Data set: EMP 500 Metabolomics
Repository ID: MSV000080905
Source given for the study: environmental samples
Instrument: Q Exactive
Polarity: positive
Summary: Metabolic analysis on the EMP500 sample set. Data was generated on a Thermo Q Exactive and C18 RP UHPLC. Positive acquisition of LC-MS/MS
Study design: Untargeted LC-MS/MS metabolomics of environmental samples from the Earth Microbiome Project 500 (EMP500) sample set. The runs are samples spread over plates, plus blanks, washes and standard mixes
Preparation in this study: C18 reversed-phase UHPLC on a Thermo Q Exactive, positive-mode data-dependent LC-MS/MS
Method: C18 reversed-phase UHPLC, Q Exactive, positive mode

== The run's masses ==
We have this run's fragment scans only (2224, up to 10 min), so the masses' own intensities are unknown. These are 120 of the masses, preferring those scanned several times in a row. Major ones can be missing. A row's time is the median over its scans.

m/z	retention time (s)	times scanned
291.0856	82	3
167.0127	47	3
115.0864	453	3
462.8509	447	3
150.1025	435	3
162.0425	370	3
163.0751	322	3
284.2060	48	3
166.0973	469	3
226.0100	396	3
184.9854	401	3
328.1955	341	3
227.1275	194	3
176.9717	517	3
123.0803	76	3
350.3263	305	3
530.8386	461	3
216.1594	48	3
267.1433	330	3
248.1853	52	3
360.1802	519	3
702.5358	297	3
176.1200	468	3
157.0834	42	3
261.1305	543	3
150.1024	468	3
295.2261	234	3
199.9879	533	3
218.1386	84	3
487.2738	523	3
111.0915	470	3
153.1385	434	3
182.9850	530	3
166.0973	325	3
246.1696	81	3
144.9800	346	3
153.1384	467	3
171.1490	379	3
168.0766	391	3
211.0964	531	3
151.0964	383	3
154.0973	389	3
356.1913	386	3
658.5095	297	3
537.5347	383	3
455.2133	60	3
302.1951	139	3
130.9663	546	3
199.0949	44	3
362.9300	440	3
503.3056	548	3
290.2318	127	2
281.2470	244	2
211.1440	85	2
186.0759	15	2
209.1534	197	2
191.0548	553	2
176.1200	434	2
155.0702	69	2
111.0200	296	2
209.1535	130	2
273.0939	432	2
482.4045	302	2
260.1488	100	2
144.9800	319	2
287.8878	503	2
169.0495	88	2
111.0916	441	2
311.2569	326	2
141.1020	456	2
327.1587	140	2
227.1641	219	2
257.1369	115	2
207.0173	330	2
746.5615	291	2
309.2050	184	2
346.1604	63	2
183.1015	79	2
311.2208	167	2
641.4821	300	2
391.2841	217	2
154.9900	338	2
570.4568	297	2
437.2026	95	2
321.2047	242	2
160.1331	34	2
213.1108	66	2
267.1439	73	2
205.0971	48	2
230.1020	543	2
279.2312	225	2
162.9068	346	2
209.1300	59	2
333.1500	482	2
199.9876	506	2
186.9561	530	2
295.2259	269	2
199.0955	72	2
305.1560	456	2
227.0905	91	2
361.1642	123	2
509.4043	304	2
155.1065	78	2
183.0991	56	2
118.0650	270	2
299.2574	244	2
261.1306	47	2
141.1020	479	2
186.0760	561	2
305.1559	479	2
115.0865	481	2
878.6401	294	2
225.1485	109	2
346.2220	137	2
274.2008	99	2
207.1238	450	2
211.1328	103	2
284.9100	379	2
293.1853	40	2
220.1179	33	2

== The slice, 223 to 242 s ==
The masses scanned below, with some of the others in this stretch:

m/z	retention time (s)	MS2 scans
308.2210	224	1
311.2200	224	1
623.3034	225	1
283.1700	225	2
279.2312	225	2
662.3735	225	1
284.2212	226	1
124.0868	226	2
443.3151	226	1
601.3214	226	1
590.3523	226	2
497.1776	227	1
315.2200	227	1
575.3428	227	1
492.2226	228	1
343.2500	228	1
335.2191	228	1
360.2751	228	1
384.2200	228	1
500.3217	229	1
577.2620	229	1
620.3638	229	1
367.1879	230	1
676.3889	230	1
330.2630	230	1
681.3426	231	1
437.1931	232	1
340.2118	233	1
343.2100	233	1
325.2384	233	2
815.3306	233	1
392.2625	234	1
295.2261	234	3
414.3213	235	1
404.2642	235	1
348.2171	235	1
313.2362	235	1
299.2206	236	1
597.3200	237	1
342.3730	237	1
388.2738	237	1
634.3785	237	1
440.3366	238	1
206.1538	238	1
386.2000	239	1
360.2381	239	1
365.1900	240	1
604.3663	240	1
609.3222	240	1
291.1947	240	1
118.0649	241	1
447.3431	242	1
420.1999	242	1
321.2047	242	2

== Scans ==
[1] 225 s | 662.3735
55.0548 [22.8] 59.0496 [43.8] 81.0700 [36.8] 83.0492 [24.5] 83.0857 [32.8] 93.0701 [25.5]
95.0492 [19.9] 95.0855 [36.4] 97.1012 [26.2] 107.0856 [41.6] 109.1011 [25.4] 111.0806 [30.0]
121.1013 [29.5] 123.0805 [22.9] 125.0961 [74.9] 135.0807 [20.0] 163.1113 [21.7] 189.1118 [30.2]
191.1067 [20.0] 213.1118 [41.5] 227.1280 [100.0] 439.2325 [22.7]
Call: Tentative composition C32H56NO13+. A better scan would help confirm this.
Peak assignments: 439.2325 C23H35O8+ | 227.1280 C12H19O4+ | 213.1118 C11H17O4+ | 191.1067 C12H15O2+ | 189.1118 C9H17O4+ | 163.1113 C11H15O+ | 135.0807 C9H11O+ | 125.0961 C8H13O+ | 123.0805 C8H11O+ | 121.1013 C9H13+ | 111.0806 C7H11O+ | 109.1011 C8H13+ | 107.0856 C8H11+ | 97.1012 C7H13+ | 95.0855 C7H11+ | 95.0492 C6H7O+ | 93.0701 C7H9+ | 83.0857 C6H11+ | 83.0492 C5H7O+ | 81.0700 C6H9+ | 59.0496 C3H7O+ | 55.0548 C4H7+

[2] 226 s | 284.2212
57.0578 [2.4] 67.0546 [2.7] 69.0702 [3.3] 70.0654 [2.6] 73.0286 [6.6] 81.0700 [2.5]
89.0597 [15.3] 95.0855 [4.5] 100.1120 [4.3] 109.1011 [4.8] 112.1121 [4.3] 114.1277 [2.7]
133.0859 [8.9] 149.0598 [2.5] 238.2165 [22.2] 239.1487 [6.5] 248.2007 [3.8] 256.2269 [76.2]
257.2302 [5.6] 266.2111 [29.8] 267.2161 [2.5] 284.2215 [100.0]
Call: Composition C16H30NO3+; not identified further.
Peak assignments: 284.2215 C16H30NO3+ precursor | 266.2111 C16H28NO2+ | 256.2269 C15H30NO2+ | 248.2007 C16H26NO+ | 238.2165 C15H28NO+ | 112.1121 C7H14N+ | 109.1011 C8H13+ | 100.1120 C6H14N+ | 95.0855 C7H11+ | 73.0286 C3H5O2+ | 69.0702 C5H9+

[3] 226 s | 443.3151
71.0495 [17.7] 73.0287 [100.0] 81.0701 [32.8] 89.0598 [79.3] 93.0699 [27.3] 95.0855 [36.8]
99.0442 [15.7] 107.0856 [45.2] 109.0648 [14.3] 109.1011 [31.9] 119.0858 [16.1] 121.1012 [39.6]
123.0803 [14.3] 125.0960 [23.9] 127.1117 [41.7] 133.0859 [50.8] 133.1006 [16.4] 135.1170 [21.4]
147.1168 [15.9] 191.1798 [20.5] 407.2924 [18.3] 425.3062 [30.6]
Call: Composition C28H43O4+; not identified further.
Peak assignments: 425.3062 C28H41O3+ | 191.1798 C14H23+ | 147.1168 C11H15+ | 135.1170 C10H15+ | 133.1006 C10H13+ | 127.1117 C8H15O+ | 125.0960 C8H13O+ | 123.0803 C8H11O+ | 121.1012 C9H13+ | 119.0858 C9H11+ | 109.1011 C8H13+ | 109.0648 C7H9O+ | 107.0856 C8H11+ | 99.0442 C5H7O2+ | 95.0855 C7H11+ | 93.0699 C7H9+ | 81.0701 C6H9+ | 73.0287 C3H5O2+ | 71.0495 C4H7O+

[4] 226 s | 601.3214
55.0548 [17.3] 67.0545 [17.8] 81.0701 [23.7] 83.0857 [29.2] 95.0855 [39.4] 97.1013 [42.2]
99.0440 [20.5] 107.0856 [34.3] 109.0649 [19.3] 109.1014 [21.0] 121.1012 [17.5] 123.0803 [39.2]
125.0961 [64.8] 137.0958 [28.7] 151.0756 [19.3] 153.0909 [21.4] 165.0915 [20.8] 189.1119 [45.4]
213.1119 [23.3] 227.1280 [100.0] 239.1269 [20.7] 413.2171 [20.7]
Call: Likely formula C30H48O12 ([M+H]+, ion C30H49O12+). A better scan would help confirm this.
Peak assignments: 413.2171 C21H33O8+ | 239.1269 C13H19O4+ | 227.1280 C12H19O4+ | 213.1119 C11H17O4+ | 189.1119 C9H17O4+ | 165.0915 C10H13O2+ | 153.0909 C9H13O2+ | 151.0756 C9H11O2+ | 137.0958 C9H13O+ | 125.0961 C8H13O+ | 123.0803 C8H11O+ | 121.1012 C9H13+ | 109.1014 C8H13+ | 109.0649 C7H9O+ | 107.0856 C8H11+ | 99.0440 C5H7O2+ | 97.1013 C7H13+ | 95.0855 C7H11+ | 83.0857 C6H11+ | 81.0701 C6H9+ | 67.0545 C5H7+ | 55.0548 C4H7+

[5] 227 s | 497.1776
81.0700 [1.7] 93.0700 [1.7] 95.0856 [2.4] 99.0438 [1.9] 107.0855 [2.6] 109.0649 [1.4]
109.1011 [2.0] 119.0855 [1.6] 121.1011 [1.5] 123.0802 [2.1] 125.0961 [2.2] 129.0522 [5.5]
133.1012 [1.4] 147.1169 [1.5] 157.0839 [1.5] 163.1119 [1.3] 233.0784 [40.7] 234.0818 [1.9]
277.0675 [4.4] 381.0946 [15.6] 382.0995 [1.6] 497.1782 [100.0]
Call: Likely formula C25H30O9 ([M+Na]+, ion C25H30NaO9+). A better scan would help confirm this.
Peak assignments: 497.1782 C25H30NaO9+ precursor | 381.0946 C19H18NaO7+ | 277.0675 C12H14NaO6+ | 233.0784 C11H14NaO4+ | 129.0522 C4H10NaO3+ | 125.0961 C8H13O+ | 123.0802 C8H11O+ | 109.1011 C8H13+ | 107.0855 C8H11+ | 99.0438 C5H7O2+ | 95.0856 C7H11+ | 93.0700 C7H9+ | 81.0700 C6H9+

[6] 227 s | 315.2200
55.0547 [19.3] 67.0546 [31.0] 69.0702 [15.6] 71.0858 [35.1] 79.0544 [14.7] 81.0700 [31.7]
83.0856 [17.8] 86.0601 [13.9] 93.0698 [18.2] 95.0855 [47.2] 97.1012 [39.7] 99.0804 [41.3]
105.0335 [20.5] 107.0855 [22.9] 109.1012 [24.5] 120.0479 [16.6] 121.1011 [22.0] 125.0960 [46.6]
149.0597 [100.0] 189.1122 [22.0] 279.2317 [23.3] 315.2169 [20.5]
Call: By mass alone: 125.0960 C8H13O+, 121.1011 C9H13+, 109.1012 C8H13+, 107.0855 C8H11+, 99.0804 C6H11O+, 97.1012 C7H13+, 95.0855 C7H11+, 93.0698 C7H9+, 86.0601 C4H8NO+, 83.0856 C6H11+, 81.0700 C6H9+, 79.0544 C6H7+, 71.0858 C5H11+, 69.0702 C5H9+, 67.0546 C5H7+, 55.0547 C4H7+.

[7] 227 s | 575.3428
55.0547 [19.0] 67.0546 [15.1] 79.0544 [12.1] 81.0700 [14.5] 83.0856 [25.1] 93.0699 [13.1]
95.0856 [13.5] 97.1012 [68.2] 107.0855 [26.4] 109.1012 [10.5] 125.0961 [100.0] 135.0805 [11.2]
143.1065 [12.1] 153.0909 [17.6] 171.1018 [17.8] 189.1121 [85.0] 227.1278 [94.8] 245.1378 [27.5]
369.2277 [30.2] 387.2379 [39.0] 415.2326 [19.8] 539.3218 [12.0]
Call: Tentative composition C29H51O11+.
Peak assignments: 539.3218 C29H47O9+ | 415.2326 C21H35O8+ | 387.2379 C20H35O7+ | 369.2277 C20H33O6+ | 245.1378 C12H21O5+ | 227.1278 C12H19O4+ | 189.1121 C9H17O4+ | 171.1018 C9H15O3+ | 153.0909 C9H13O2+ | 143.1065 C8H15O2+ | 135.0805 C9H11O+ | 125.0961 C8H13O+ | 109.1012 C8H13+ | 107.0855 C8H11+ | 97.1012 C7H13+ | 95.0856 C7H11+ | 93.0699 C7H9+ | 83.0856 C6H11+ | 81.0700 C6H9+ | 79.0544 C6H7+ | 67.0546 C5H7+ | 55.0547 C4H7+

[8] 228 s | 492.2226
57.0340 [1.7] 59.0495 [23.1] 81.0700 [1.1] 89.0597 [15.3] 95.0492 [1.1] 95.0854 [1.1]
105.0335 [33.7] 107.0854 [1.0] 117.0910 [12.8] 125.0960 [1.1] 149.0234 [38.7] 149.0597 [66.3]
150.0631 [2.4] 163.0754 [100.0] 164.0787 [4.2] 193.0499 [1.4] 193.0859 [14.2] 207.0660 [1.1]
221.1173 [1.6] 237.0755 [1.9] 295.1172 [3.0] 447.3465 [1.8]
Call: Comes out with scan 5, and together they fit one molecule, C25H30O9, as [M+Na]+ there and [M+NH4]+ here. So this ion is probably C25H34NO9+.
Peak assignments: 193.0859 C11H13O3+ | 163.0754 C10H11O2+ | 149.0597 C9H9O2+ | 149.0234 C8H5O3+ | 117.0910 C6H13O2+ | 105.0335 C7H5O+ | 89.0597 C4H9O2+ | 59.0495 C3H7O+

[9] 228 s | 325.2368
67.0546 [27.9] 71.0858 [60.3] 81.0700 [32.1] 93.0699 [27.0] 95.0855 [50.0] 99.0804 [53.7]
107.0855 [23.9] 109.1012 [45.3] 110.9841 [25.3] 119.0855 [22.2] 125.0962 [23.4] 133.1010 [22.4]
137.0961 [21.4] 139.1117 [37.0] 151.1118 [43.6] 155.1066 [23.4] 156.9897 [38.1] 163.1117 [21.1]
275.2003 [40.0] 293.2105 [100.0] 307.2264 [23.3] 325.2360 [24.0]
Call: Composition C19H33O4+; not identified further.
Peak assignments: 325.2360 C19H33O4+ precursor | 307.2264 C19H31O3+ | 293.2105 C18H29O3+ | 275.2003 C18H27O2+ | 163.1117 C11H15O+ | 155.1066 C9H15O2+ | 151.1118 C10H15O+ | 139.1117 C9H15O+ | 137.0961 C9H13O+ | 133.1010 C10H13+ | 125.0962 C8H13O+ | 119.0855 C9H11+ | 109.1012 C8H13+ | 107.0855 C8H11+ | 99.0804 C6H11O+ | 95.0855 C7H11+ | 93.0699 C7H9+ | 81.0700 C6H9+ | 71.0858 C5H11+ | 67.0546 C5H7+

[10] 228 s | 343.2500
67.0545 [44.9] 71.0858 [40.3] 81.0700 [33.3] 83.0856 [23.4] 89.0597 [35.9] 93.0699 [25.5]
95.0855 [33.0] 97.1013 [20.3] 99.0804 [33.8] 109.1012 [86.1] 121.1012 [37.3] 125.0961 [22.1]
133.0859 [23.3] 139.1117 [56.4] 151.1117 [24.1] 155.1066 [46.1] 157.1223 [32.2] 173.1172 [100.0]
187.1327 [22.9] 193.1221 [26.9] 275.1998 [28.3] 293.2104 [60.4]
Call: By mass alone: 151.1117 C10H15O+, 139.1117 C9H15O+, 133.0859 C6H13O3+, 125.0961 C8H13O+, 121.1012 C9H13+, 109.1012 C8H13+, 99.0804 C6H11O+, 97.1013 C7H13+, 95.0855 C7H11+, 93.0699 C7H9+, 89.0597 C4H9O2+, 83.0856 C6H11+, 81.0700 C6H9+, 71.0858 C5H11+, 67.0545 C5H7+.

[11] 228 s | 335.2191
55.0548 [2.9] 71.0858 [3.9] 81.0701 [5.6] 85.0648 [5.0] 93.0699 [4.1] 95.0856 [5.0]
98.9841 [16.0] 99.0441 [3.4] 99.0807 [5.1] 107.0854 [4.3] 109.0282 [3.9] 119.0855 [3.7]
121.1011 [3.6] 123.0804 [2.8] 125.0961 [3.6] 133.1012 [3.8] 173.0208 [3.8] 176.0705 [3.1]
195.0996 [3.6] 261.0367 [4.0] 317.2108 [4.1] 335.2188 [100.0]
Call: Likely formula C18H32O4 ([M+Na]+, ion C18H32NaO4+). A better scan would help confirm this.
Peak assignments: 335.2188 C18H32NaO4+ precursor | 195.0996 C9H16NaO3+ | 133.1012 C10H13+ | 125.0961 C8H13O+ | 123.0804 C8H11O+ | 121.1011 C9H13+ | 119.0855 C9H11+ | 109.0282 C6H5O2+ | 107.0854 C8H11+ | 99.0807 C6H11O+ | 99.0441 C5H7O2+ | 95.0856 C7H11+ | 93.0699 C7H9+ | 85.0648 C5H9O+ | 81.0701 C6H9+ | 71.0858 C5H11+ | 55.0548 C4H7+

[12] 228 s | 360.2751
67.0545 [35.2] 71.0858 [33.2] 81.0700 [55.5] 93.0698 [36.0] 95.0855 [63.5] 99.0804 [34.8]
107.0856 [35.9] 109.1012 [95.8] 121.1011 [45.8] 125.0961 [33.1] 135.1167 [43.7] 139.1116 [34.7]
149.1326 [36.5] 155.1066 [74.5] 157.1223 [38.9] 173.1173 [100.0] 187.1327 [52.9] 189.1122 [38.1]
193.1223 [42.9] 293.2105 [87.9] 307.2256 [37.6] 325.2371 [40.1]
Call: Likely formula C19H34O5 ([M+NH4]+, ion C19H38NO5+).
Peak assignments: 325.2371 C19H33O4+ | 307.2256 C19H31O3+ | 293.2105 C18H29O3+ | 193.1223 C12H17O2+ | 189.1122 C9H17O4+ | 187.1327 C10H19O3+ | 173.1173 C9H17O3+ | 157.1223 C9H17O2+ | 155.1066 C9H15O2+ | 149.1326 C11H17+ | 139.1116 C9H15O+ | 135.1167 C10H15+ | 125.0961 C8H13O+ | 121.1011 C9H13+ | 109.1012 C8H13+ | 107.0856 C8H11+ | 99.0804 C6H11O+ | 95.0855 C7H11+ | 93.0698 C7H9+ | 81.0700 C6H9+ | 71.0858 C5H11+ | 67.0545 C5H7+

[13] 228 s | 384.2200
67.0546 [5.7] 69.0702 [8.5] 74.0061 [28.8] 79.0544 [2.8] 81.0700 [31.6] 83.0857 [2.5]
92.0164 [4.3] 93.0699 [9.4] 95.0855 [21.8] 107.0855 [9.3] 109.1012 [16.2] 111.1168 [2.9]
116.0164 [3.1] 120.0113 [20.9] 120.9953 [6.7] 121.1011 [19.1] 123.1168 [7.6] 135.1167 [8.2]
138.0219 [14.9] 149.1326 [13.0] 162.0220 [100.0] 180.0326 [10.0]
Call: Composition C20H34NO4S+; not identified further.
Peak assignments: 180.0326 C5H10NO4S+ | 162.0220 C5H8NO3S+ | 149.1326 C11H17+ | 138.0219 C3H8NO3S+ | 135.1167 C10H15+ | 123.1168 C9H15+ | 121.1011 C9H13+ | 120.9953 C3H5O3S+ | 120.0113 C3H6NO2S+ | 109.1012 C8H13+ | 107.0855 C8H11+ | 95.0855 C7H11+ | 93.0699 C7H9+ | 92.0164 C2H6NOS+ | 81.0700 C6H9+ | 74.0061 C2H4NS+ | 69.0702 C5H9+ | 67.0546 C5H7+

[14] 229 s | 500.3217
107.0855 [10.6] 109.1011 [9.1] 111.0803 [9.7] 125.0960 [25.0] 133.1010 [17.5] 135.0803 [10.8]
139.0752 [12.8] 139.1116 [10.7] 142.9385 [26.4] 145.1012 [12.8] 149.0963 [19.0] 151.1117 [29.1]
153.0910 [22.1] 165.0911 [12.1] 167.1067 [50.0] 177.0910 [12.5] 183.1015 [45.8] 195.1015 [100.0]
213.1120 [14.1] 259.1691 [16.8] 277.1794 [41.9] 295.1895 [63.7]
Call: Likely formula C26H42O8 ([M+NH4]+, ion C26H46NO8+).
Peak assignments: 295.1895 C17H27O4+ | 277.1794 C17H25O3+ | 259.1691 C17H23O2+ | 213.1120 C11H17O4+ | 195.1015 C11H15O3+ | 183.1015 C10H15O3+ | 177.0910 C11H13O2+ | 167.1067 C10H15O2+ | 165.0911 C10H13O2+ | 153.0910 C9H13O2+ | 151.1117 C10H15O+ | 149.0963 C10H13O+ | 145.1012 C11H13+ | 139.1116 C9H15O+ | 139.0752 C8H11O2+ | 135.0803 C9H11O+ | 133.1010 C10H13+ | 125.0960 C8H13O+ | 111.0803 C7H11O+ | 109.1011 C8H13+ | 107.0855 C8H11+

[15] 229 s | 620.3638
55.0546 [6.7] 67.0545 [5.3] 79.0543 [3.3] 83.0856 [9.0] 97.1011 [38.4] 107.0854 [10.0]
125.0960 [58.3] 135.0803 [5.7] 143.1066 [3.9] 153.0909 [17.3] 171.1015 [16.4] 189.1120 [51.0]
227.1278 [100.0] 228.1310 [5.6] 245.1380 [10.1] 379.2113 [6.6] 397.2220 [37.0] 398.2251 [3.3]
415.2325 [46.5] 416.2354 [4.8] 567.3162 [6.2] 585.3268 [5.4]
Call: Tentative composition C30H54NO12+.
Peak assignments: 585.3268 C30H49O11+ | 567.3162 C30H47O10+ | 415.2325 C21H35O8+ | 397.2220 C21H33O7+ | 245.1380 C12H21O5+ | 227.1278 C12H19O4+ | 189.1120 C9H17O4+ | 171.1015 C9H15O3+ | 153.0909 C9H13O2+ | 135.0803 C9H11O+ | 125.0960 C8H13O+ | 107.0854 C8H11+ | 97.1011 C7H13+ | 83.0856 C6H11+ | 67.0545 C5H7+ | 55.0546 C4H7+

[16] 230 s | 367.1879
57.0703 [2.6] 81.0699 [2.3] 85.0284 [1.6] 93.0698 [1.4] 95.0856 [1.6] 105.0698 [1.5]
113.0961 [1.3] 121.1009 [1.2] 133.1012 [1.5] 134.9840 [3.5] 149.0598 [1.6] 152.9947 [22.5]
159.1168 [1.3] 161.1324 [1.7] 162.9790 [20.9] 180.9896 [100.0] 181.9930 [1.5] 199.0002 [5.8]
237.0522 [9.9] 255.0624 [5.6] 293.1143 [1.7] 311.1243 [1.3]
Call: Likely formula C16H31O7P ([M+H]+, ion C16H32O7P+).
Ranked candidates for C16H31O7P [M+H]+: CCCCOC(=O)CC(C(=O)O)P(=O)(OCCCC)OCCCC (in silico): 7% | CCCCOC(=O)CC(C(=O)OCCCC)P(=O)(OCC)OCC (in silico): 5% | none of these: 88%
Peak assignments: 255.0624 C8H16O7P+ | 237.0522 C8H14O6P+ | 199.0002 C4H8O7P+ | 180.9896 C4H6O6P+ | 162.9790 C4H4O5P+ | 152.9947 C3H6O5P+

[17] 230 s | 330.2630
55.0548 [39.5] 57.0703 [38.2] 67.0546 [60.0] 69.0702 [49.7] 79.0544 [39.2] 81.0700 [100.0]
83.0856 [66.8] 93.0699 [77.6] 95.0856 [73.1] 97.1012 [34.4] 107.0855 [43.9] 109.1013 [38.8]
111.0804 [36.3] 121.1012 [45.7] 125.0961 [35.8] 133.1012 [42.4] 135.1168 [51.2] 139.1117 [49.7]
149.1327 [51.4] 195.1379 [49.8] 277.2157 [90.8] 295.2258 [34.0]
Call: Appears at about the same time as scan 11, and together they fit one molecule, C18H32O4, as [M+Na]+ there and [M+NH4]+ here. That would make the ion C18H36NO4+.
Peak assignments: 295.2258 C18H31O3+ | 277.2157 C18H29O2+ | 149.1327 C11H17+ | 139.1117 C9H15O+ | 135.1168 C10H15+ | 133.1012 C10H13+ | 125.0961 C8H13O+ | 121.1012 C9H13+ | 111.0804 C7H11O+ | 109.1013 C8H13+ | 107.0855 C8H11+ | 97.1012 C7H13+ | 95.0856 C7H11+ | 93.0699 C7H9+ | 83.0856 C6H11+ | 81.0700 C6H9+ | 79.0544 C6H7+ | 69.0702 C5H9+ | 67.0546 C5H7+ | 57.0703 C4H9+ | 55.0548 C4H7+

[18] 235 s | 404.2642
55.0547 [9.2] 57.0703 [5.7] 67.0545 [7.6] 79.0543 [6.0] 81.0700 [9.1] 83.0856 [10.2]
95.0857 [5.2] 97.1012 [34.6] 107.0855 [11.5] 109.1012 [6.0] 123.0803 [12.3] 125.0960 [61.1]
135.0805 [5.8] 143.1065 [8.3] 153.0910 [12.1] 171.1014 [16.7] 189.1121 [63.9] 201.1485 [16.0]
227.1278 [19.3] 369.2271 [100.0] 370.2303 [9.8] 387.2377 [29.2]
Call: Likely formula C20H34O7 ([M+NH4]+, ion C20H38NO7+).
Peak assignments: 387.2377 C20H35O7+ | 369.2271 C20H33O6+ | 227.1278 C12H19O4+ | 201.1485 C11H21O3+ | 189.1121 C9H17O4+ | 171.1014 C9H15O3+ | 153.0910 C9H13O2+ | 143.1065 C8H15O2+ | 135.0805 C9H11O+ | 125.0960 C8H13O+ | 123.0803 C8H11O+ | 109.1012 C8H13+ | 107.0855 C8H11+ | 97.1012 C7H13+ | 95.0857 C7H11+ | 83.0856 C6H11+ | 81.0700 C6H9+ | 79.0543 C6H7+ | 67.0545 C5H7+ | 57.0703 C4H9+ | 55.0547 C4H7+

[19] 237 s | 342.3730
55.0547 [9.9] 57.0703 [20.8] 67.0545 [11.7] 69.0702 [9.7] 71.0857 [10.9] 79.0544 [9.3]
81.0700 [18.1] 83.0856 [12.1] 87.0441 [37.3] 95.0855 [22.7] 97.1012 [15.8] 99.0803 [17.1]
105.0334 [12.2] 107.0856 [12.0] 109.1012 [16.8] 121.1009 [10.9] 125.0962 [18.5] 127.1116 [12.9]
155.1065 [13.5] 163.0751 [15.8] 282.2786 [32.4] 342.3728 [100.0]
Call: Tentative composition C22H48NO+. A better scan would help confirm this.

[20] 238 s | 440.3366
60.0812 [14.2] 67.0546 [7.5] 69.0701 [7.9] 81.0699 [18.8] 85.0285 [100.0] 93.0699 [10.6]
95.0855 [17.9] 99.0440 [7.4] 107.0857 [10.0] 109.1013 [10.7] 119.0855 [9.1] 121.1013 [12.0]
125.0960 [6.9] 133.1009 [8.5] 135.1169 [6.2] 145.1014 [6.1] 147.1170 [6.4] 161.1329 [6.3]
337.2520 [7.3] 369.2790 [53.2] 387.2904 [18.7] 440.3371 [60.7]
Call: Level 3: CAR 18:2;O | C25H45NO5 | [M+H]+. The places of the oxygens and of any double bond are not determined.
Peak assignments: 440.3371 C25H46NO5+ precursor | 387.2904 C25H39O3+ | 369.2790 C25H37O2+ | 337.2520 C24H33O+ | 161.1329 C12H17+ | 147.1170 C11H15+ | 145.1014 C11H13+ | 135.1169 C10H15+ | 133.1009 C10H13+ | 125.0960 C8H13O+ | 121.1013 C9H13+ | 119.0855 C9H11+ | 109.1013 C8H13+ | 107.0857 C8H11+ | 99.0440 C5H7O2+ | 95.0855 C7H11+ | 93.0699 C7H9+ | 85.0285 C4H5O2+ | 81.0699 C6H9+ | 69.0701 C5H9+ | 67.0546 C5H7+ | 60.0812 C3H10N+

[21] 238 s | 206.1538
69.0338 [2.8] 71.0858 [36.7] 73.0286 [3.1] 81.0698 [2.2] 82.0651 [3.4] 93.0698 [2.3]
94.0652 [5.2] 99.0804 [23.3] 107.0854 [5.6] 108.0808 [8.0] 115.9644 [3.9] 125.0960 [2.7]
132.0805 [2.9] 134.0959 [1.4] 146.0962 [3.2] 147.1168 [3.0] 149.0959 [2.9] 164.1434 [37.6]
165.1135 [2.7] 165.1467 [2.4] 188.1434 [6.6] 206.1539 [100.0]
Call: Likely formula C13H19NO ([M+H]+, ion C13H20NO+).
Peak assignments: 206.1539 C13H20NO+ precursor | 188.1434 C13H18N+ | 164.1434 C11H18N+ | 149.0959 C10H13O+ | 147.1168 C11H15+ | 146.0962 C10H12N+ | 132.0805 C9H10N+ | 125.0960 C8H13O+ | 108.0808 C7H10N+ | 107.0854 C8H11+ | 99.0804 C6H11O+ | 94.0652 C6H8N+ | 93.0698 C7H9+ | 82.0651 C5H8N+ | 81.0698 C6H9+ | 71.0858 C5H11+ | 69.0338 C4H5O+

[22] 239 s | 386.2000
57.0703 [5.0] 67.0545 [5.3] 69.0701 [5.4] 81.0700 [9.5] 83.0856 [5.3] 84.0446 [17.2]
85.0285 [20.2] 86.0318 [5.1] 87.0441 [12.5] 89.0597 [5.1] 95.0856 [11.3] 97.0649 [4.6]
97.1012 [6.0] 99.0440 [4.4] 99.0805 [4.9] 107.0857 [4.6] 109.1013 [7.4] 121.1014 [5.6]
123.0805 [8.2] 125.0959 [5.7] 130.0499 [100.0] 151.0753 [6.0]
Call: Ranked ion formulas (unconfirmed): C19H32NO5S+ 0.09. By mass alone: 130.0499 C5H8NO3+, 125.0959 C8H13O+, 123.0805 C8H11O+, 121.1014 C9H13+, 109.1013 C8H13+, 97.1012 C7H13+, 95.0856 C7H11+, 89.0597 C4H9O2+, 87.0441 C4H7O2+, 85.0285 C4H5O2+, 84.0446 C4H6NO+, 83.0856 C6H11+, 81.0700 C6H9+, 69.0701 C5H9+, 67.0545 C5H7+.

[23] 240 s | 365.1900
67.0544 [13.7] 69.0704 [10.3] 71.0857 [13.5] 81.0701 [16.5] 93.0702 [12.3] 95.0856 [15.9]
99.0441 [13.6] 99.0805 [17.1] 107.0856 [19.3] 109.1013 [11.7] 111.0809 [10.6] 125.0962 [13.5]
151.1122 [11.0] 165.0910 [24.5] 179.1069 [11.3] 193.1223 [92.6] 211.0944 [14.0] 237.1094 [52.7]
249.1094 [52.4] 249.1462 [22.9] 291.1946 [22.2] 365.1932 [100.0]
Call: By mass alone: 151.1122 C10H15O+, 125.0962 C8H13O+, 111.0809 C7H11O+, 109.1013 C8H13+, 107.0856 C8H11+, 99.0805 C6H11O+, 99.0441 C5H7O2+, 95.0856 C7H11+, 93.0702 C7H9+, 81.0701 C6H9+, 71.0857 C5H11+, 69.0704 C5H9+, 67.0544 C5H7+.

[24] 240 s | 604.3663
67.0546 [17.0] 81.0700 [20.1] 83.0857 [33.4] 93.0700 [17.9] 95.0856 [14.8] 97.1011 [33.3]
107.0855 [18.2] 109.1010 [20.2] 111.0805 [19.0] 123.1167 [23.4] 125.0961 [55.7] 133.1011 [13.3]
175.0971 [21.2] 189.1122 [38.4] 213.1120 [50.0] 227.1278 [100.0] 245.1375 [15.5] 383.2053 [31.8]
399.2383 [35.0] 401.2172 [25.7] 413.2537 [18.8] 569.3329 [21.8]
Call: Likely formula C30H50O11 ([M+NH4]+, ion C30H54NO11+). Likely class: Glycerolipids.
Peak assignments: 569.3329 C30H49O10+ | 413.2537 C22H37O7+ | 401.2172 C20H33O8+ | 399.2383 C21H35O7+ | 383.2053 C20H31O7+ | 245.1375 C12H21O5+ | 227.1278 C12H19O4+ | 213.1120 C11H17O4+ | 189.1122 C9H17O4+ | 175.0971 C8H15O4+ | 133.1011 C10H13+ | 125.0961 C8H13O+ | 123.1167 C9H15+ | 111.0805 C7H11O+ | 109.1010 C8H13+ | 107.0855 C8H11+ | 97.1011 C7H13+ | 95.0856 C7H11+ | 93.0700 C7H9+ | 83.0857 C6H11+ | 81.0700 C6H9+ | 67.0546 C5H7+

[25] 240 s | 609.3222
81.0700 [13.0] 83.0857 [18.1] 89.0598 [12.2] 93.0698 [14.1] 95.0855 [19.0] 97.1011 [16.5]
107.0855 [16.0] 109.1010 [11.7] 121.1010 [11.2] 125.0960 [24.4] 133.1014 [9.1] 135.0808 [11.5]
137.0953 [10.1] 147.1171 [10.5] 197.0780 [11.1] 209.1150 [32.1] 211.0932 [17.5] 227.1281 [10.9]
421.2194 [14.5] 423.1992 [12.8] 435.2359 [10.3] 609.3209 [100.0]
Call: Elutes with scan 24, and together they fit one molecule, C30H50O11, as [M+NH4]+ there and [M+Na]+ here. So this ion is probably C30H50NaO11+.
Peak assignments: 609.3209 C30H50NaO11+ precursor | 421.2194 C21H34NaO7+ | 227.1281 C12H19O4+ | 211.0932 C9H16NaO4+ | 209.1150 C10H18NaO3+ | 197.0780 C8H14NaO4+ | 147.1171 C11H15+ | 137.0953 C9H13O+ | 135.0808 C9H11O+ | 133.1014 C10H13+ | 125.0960 C8H13O+ | 121.1010 C9H13+ | 109.1010 C8H13+ | 107.0855 C8H11+ | 97.1011 C7H13+ | 95.0855 C7H11+ | 93.0698 C7H9+ | 89.0598 C4H9O2+ | 83.0857 C6H11+ | 81.0700 C6H9+

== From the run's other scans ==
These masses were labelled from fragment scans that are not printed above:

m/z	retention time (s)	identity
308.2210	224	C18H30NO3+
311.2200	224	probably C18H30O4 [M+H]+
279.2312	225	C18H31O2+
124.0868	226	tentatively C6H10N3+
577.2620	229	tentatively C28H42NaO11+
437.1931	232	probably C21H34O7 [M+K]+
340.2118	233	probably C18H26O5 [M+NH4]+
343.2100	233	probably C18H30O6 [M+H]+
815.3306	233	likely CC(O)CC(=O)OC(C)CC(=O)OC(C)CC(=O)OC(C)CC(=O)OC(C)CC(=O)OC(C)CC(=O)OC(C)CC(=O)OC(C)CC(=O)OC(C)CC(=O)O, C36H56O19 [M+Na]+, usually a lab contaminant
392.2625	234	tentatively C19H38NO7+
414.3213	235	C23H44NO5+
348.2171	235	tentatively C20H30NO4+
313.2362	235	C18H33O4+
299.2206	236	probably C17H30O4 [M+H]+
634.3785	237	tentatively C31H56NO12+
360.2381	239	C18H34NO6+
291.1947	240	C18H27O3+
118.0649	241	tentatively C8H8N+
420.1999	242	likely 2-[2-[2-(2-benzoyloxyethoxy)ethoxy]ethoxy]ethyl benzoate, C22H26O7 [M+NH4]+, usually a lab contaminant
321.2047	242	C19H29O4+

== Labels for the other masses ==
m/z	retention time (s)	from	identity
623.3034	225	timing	probably [M+Na]+ of the molecule that gives 601.3214 (C30H48O12)
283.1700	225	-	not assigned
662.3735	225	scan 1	tentatively C32H56NO13+
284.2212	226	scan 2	C16H30NO3+
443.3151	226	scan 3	C28H43O4+
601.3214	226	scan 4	probably C30H48O12 [M+H]+
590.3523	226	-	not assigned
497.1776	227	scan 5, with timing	probably [M+Na]+ of the molecule that gives 492.2226 (C25H30O9)
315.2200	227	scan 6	not assigned
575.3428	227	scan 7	tentatively C29H51O11+
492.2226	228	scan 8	probably C25H30O9 [M+NH4]+
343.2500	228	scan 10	not assigned
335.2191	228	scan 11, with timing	probably [M+Na]+ of the molecule that gives 330.2630 (C18H32O4)
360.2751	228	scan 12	probably C19H34O5 [M+NH4]+
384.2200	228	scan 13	C20H34NO4S+
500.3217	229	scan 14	probably C26H42O8 [M+NH4]+
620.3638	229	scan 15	tentatively C30H54NO12+
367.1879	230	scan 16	probably C16H31O7P [M+H]+
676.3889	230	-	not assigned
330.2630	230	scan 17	probably C18H32O4 [M+NH4]+
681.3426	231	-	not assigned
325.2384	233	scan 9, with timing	probably [M+H-H2O]+ of the molecule that gives 360.2751 (C19H34O5)
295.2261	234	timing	probably [M+H-H2O]+ of the molecule that gives 330.2630 (C18H32O4)
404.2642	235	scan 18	probably C20H34O7 [M+NH4]+
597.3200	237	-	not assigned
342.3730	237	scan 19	tentatively C22H48NO+
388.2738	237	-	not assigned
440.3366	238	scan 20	CAR 18:2;O, C25H45NO5 [M+H]+
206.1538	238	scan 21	probably C13H19NO [M+H]+
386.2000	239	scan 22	not assigned
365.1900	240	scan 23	not assigned
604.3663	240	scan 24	probably C30H50O11 [M+NH4]+
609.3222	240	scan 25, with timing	probably [M+Na]+ of the molecule that gives 604.3663 (C30H50O11)
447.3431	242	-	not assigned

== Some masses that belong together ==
- At 226 s, 2 masses probably come from one molecule, C30H48O12: 601.3214 [M+H]+ and 623.3034 [M+Na]+.
- At 228 s, 2 masses probably come from one molecule, C25H30O9: 492.2226 [M+NH4]+ and 497.1776 [M+Na]+.
- At 228 s, 2 masses probably come from one molecule, C19H34O5: 360.2751 [M+NH4]+ and 325.2384 [M+H-H2O]+.
- At 230 s, 3 masses probably come from one molecule, C18H32O4: 330.2630 [M+NH4]+, 335.2191 [M+Na]+ and 295.2261 [M+H-H2O]+.
- At 240 s, 2 masses probably come from one molecule, C30H50O11: 604.3663 [M+NH4]+ and 609.3222 [M+Na]+.